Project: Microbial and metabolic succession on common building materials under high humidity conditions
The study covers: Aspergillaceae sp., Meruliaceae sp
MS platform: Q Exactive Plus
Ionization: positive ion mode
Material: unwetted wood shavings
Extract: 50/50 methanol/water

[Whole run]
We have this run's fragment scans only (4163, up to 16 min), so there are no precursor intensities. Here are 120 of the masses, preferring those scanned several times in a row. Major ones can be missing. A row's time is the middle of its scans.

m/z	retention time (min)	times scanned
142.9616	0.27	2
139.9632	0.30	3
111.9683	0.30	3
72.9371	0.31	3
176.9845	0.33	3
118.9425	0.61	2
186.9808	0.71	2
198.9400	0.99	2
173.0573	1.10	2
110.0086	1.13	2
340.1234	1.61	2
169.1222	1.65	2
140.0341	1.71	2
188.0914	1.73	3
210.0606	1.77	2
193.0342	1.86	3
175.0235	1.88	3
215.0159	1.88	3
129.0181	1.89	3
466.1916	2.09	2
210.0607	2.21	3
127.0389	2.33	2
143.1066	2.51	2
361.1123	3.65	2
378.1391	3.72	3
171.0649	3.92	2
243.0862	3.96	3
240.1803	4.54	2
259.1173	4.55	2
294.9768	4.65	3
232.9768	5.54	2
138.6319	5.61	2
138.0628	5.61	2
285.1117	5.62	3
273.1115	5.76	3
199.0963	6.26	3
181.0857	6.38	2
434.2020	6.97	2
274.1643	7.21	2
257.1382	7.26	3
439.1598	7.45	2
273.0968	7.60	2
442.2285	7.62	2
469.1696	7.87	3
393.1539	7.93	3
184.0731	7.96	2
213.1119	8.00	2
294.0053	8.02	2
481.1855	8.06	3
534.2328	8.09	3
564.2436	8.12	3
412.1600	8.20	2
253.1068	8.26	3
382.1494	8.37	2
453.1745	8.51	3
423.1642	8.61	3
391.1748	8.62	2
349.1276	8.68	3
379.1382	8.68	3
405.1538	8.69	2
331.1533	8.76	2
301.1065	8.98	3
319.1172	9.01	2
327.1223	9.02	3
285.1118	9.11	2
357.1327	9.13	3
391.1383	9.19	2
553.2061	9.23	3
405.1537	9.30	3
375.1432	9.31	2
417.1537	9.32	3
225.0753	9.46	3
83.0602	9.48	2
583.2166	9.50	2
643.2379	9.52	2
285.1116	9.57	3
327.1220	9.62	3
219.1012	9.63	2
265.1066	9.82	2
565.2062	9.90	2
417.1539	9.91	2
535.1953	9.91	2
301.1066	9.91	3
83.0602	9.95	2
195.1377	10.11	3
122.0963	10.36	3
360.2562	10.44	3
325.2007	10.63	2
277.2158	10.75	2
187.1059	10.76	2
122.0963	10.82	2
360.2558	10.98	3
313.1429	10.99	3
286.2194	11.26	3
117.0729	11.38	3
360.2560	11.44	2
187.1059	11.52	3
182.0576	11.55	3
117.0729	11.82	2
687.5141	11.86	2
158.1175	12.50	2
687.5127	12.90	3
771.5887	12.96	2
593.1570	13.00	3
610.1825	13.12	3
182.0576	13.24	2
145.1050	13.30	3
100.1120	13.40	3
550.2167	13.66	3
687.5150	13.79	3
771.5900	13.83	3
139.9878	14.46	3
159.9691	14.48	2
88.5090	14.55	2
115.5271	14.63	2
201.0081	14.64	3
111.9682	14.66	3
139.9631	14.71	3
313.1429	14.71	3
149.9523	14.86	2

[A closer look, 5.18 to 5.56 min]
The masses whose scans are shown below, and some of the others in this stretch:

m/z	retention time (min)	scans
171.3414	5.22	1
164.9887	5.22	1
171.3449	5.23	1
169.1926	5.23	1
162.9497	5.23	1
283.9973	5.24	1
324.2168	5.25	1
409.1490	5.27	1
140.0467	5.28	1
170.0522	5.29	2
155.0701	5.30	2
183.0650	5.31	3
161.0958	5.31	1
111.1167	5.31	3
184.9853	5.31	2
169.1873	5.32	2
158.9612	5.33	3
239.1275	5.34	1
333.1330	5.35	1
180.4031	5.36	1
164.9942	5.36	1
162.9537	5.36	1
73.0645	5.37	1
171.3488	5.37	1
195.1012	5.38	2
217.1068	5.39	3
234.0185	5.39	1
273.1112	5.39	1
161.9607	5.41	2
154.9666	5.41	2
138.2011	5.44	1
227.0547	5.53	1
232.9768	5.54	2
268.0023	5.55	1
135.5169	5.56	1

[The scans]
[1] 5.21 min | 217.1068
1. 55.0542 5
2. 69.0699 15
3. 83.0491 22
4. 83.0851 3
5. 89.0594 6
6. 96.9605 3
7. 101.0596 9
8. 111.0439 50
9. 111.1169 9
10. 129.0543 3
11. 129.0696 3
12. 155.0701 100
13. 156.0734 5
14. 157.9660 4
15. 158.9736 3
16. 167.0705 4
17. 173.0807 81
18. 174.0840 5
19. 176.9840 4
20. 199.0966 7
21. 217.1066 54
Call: The ion is C10H17O5+.
Fragment ions:
  m/z 55.0542 C4H7+
  m/z 69.0699 C5H9+
  m/z 83.0491 C5H7O+
  m/z 89.0594 C4H9O2+
  m/z 101.0596 C5H9O2+
  m/z 111.0439 C6H7O2+
  m/z 111.1169 C8H15+
  m/z 155.0701 C8H11O3+ (loss of C2H6O2)
  m/z 173.0807 C8H13O4+ (loss of C2H4O)
  m/z 199.0966 C10H15O4+ (loss of H2O)
  m/z 217.1066 C10H17O5+ precursor

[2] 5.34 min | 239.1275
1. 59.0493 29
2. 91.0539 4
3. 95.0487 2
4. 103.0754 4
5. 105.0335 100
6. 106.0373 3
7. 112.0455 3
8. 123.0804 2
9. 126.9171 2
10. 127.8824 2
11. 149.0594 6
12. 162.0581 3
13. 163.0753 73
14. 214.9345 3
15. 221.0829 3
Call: C13H19O4+; most likely C13H18O4 as [M+H]+. No structure assigned.
Fragment ions:
  m/z 59.0493 C3H7O+
  m/z 103.0754 C5H11O2+
  m/z 105.0335 C7H5O+
  m/z 149.0594 C9H9O2+ (loss of C4H10O2)
  m/z 163.0753 C10H11O2+ (loss of C3H8O2)
Ranked candidates for C13H18O4 [M+H]+:
  0.14 2-[2-(2-methoxyethoxy)ethoxy]-1-phenylethanone, COCCOCCOCC(=O)c1ccccc1
  0.09 1-(2-hydroxypropoxy)propan-2-yl benzoate, CC(O)COCC(C)OC(=O)c1ccccc1
  0.77 other

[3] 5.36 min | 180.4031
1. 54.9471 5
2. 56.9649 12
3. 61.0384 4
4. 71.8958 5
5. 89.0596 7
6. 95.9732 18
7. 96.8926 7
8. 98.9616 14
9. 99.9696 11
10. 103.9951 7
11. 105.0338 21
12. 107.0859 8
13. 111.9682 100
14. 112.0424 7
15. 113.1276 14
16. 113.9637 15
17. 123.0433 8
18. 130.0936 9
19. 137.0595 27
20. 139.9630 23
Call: No annotation.

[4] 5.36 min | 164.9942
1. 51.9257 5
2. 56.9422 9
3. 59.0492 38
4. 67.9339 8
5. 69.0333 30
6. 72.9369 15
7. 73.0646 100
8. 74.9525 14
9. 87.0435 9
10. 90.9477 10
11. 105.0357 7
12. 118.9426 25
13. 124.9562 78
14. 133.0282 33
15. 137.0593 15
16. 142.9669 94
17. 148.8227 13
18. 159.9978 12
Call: Fragments with one fitting formula: 69.0333 C4H5O+.

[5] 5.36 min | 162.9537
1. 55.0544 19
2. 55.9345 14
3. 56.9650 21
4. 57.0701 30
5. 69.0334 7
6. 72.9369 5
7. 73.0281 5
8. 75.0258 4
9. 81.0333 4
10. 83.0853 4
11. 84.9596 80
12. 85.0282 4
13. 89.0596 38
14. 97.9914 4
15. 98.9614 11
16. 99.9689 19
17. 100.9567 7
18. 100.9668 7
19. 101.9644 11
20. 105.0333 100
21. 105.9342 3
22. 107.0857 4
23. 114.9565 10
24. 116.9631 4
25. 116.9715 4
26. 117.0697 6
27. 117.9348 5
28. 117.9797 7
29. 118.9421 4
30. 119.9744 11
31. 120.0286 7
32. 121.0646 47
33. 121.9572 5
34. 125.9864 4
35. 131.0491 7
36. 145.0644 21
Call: Unknown.

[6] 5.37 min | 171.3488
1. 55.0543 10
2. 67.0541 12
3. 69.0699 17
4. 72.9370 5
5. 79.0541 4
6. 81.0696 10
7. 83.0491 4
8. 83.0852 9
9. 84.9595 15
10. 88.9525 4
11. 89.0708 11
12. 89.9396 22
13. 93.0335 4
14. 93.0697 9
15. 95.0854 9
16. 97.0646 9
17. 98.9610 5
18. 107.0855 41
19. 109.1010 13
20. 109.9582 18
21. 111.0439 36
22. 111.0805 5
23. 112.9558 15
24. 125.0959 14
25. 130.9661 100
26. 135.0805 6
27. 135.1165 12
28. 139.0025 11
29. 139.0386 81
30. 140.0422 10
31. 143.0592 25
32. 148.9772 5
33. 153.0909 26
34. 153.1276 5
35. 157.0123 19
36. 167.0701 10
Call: Unknown.

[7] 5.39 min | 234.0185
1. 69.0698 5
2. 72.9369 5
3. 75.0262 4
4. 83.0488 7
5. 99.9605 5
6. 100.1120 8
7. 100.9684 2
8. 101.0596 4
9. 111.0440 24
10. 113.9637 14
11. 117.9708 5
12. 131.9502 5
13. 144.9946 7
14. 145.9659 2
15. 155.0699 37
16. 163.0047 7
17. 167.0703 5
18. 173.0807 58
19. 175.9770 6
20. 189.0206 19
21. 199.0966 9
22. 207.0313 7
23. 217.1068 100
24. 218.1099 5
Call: No confident match or formula.

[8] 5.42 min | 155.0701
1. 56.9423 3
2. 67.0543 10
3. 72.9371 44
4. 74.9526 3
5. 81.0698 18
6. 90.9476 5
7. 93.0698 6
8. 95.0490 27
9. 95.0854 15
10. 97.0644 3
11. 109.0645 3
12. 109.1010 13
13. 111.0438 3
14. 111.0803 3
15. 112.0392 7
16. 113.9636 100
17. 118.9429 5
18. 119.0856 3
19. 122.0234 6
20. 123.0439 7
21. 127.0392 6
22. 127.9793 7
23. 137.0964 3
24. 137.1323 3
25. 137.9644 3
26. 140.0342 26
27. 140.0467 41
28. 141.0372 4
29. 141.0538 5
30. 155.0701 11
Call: The ion is C8H11O3+. May be an in-source fragment. Some main peaks are unassigned, so the spectrum may be mixed.

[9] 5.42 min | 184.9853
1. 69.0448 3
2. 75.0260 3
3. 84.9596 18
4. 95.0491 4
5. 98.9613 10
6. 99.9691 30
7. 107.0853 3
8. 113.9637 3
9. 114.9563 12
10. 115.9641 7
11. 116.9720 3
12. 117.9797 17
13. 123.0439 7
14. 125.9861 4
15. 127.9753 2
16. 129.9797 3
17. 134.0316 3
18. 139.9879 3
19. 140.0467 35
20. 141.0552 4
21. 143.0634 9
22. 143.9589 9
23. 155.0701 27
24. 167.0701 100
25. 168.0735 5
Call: Reads as inorganic or metal-containing ion. A better scan would help confirm this.

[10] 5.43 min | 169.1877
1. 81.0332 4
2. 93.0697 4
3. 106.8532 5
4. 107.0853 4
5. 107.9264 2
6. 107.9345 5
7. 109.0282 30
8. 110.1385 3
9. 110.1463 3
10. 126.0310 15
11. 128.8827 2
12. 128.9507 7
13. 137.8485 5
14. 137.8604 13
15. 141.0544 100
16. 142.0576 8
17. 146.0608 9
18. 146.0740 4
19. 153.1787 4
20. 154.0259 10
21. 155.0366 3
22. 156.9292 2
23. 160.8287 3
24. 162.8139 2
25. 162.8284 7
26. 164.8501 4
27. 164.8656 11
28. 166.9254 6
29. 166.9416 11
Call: Unassigned.

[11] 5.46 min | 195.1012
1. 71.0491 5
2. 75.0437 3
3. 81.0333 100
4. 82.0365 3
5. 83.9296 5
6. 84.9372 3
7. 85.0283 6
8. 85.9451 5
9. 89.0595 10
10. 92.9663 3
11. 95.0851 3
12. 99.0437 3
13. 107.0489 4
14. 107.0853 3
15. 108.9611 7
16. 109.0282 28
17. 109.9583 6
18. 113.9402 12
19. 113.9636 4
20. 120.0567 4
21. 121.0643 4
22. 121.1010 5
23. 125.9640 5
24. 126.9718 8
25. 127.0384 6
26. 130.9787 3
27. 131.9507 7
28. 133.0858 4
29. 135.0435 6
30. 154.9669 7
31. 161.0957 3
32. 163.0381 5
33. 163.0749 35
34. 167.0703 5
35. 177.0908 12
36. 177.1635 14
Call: C11H15O3+; most likely C11H14O3 as [M+H]+. No structure assigned.
Fragment ions:
  m/z 71.0491 C4H7O+
  m/z 81.0333 C5H5O+
  m/z 85.0283 C4H5O2+
  m/z 109.0282 C6H5O2+ (loss of C5H10O)
  m/z 121.0643 C8H9O+ (loss of C3H6O2)
  m/z 121.1010 C9H13+ (loss of C2H2O3)
  m/z 127.0384 C6H7O3+ (loss of C5H8)
  m/z 135.0435 C8H7O2+ (loss of C3H8O)
  m/z 163.0749 C10H11O2+ (loss of CH4O)
  m/z 167.0703 C9H11O3+ (loss of C2H4)
  m/z 177.0908 C11H13O2+ (loss of H2O)

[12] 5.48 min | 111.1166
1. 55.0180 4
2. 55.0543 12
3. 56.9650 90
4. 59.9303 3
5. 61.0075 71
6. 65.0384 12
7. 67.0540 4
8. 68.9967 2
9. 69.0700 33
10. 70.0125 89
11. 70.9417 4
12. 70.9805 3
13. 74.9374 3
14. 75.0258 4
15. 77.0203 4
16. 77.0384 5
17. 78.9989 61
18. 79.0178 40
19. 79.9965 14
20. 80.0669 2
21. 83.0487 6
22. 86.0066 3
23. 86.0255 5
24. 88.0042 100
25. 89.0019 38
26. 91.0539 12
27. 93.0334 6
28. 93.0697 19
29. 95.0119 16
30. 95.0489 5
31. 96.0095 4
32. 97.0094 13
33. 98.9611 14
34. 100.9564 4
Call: Ion formula probably C8H15+. May be an in-source fragment. Some main peaks are unassigned, so the spectrum may be mixed.

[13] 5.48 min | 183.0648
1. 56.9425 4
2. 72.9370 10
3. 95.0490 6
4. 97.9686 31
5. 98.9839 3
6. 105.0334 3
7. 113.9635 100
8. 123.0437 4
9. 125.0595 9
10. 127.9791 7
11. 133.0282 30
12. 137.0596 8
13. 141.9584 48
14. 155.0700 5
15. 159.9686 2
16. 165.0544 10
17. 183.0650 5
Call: C9H11O4+; most likely C9H10O4 as [M+H]+. No structure assigned. Some main peaks are unassigned, so the spectrum may be mixed.

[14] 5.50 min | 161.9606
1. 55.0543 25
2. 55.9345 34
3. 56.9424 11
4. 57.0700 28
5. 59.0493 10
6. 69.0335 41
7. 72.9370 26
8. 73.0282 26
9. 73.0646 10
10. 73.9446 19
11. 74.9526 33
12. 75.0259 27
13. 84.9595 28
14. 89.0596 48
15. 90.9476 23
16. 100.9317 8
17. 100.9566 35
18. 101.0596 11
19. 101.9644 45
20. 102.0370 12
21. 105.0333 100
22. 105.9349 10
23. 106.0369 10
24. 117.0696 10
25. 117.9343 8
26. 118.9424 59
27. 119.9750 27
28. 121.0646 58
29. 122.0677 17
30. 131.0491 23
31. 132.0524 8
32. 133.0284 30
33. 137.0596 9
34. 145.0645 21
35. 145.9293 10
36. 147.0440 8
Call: No confident match or formula.

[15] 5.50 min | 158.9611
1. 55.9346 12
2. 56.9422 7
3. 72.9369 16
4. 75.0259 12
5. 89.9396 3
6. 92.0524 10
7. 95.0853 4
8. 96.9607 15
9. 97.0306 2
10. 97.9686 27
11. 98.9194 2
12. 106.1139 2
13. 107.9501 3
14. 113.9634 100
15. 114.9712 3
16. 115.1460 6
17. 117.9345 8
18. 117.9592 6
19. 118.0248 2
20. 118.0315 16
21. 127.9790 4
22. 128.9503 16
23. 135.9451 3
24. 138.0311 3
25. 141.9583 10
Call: Reads as inorganic or metal-containing ion.

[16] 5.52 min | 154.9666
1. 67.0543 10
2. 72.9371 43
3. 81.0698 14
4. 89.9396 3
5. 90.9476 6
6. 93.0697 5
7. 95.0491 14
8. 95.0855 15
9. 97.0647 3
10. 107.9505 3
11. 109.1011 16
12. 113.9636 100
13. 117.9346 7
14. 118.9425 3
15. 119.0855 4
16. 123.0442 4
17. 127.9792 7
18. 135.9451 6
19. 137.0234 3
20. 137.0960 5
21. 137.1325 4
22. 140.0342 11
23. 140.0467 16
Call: Reads as inorganic or metal-containing ion.

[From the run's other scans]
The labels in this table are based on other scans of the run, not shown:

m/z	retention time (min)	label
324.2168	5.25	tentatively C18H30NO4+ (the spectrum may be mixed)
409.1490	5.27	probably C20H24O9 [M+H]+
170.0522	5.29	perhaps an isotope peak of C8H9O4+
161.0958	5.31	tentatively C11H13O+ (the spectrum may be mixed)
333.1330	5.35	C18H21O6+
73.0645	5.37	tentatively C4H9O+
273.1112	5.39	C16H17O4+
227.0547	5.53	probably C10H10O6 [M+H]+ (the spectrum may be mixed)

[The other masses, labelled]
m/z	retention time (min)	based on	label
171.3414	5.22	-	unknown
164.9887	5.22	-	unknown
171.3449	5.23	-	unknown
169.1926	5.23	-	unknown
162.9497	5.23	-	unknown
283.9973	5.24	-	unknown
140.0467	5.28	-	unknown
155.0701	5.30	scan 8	probably C8H11O3+ (the spectrum may be mixed)
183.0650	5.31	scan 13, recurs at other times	probably C9H10O4 [M+H]+ (the spectrum may be mixed) (perhaps background, or a peak's tail)
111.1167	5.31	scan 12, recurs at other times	tentatively C8H15+ (the spectrum may be mixed) (perhaps background, or a peak's tail)
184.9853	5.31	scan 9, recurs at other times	probably an inorganic or metal-containing ion (perhaps background, or a peak's tail)
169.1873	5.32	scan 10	unknown
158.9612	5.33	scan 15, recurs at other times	probably an inorganic or metal-containing ion (perhaps background, or a peak's tail)
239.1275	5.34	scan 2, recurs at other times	probably C13H18O4 [M+H]+ (perhaps background, or a peak's tail)
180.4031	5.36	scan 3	unknown
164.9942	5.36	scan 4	unknown
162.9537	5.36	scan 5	unknown
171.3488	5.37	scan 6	unknown
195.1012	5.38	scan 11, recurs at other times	probably C11H14O3 [M+H]+ (perhaps background, or a peak's tail)
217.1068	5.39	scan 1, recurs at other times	C10H17O5+ (perhaps background, or a peak's tail)
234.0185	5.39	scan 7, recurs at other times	unknown (perhaps background, or a peak's tail)
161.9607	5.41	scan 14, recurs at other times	unknown (perhaps background, or a peak's tail)
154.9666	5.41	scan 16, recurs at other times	probably an inorganic or metal-containing ion (perhaps background, or a peak's tail)
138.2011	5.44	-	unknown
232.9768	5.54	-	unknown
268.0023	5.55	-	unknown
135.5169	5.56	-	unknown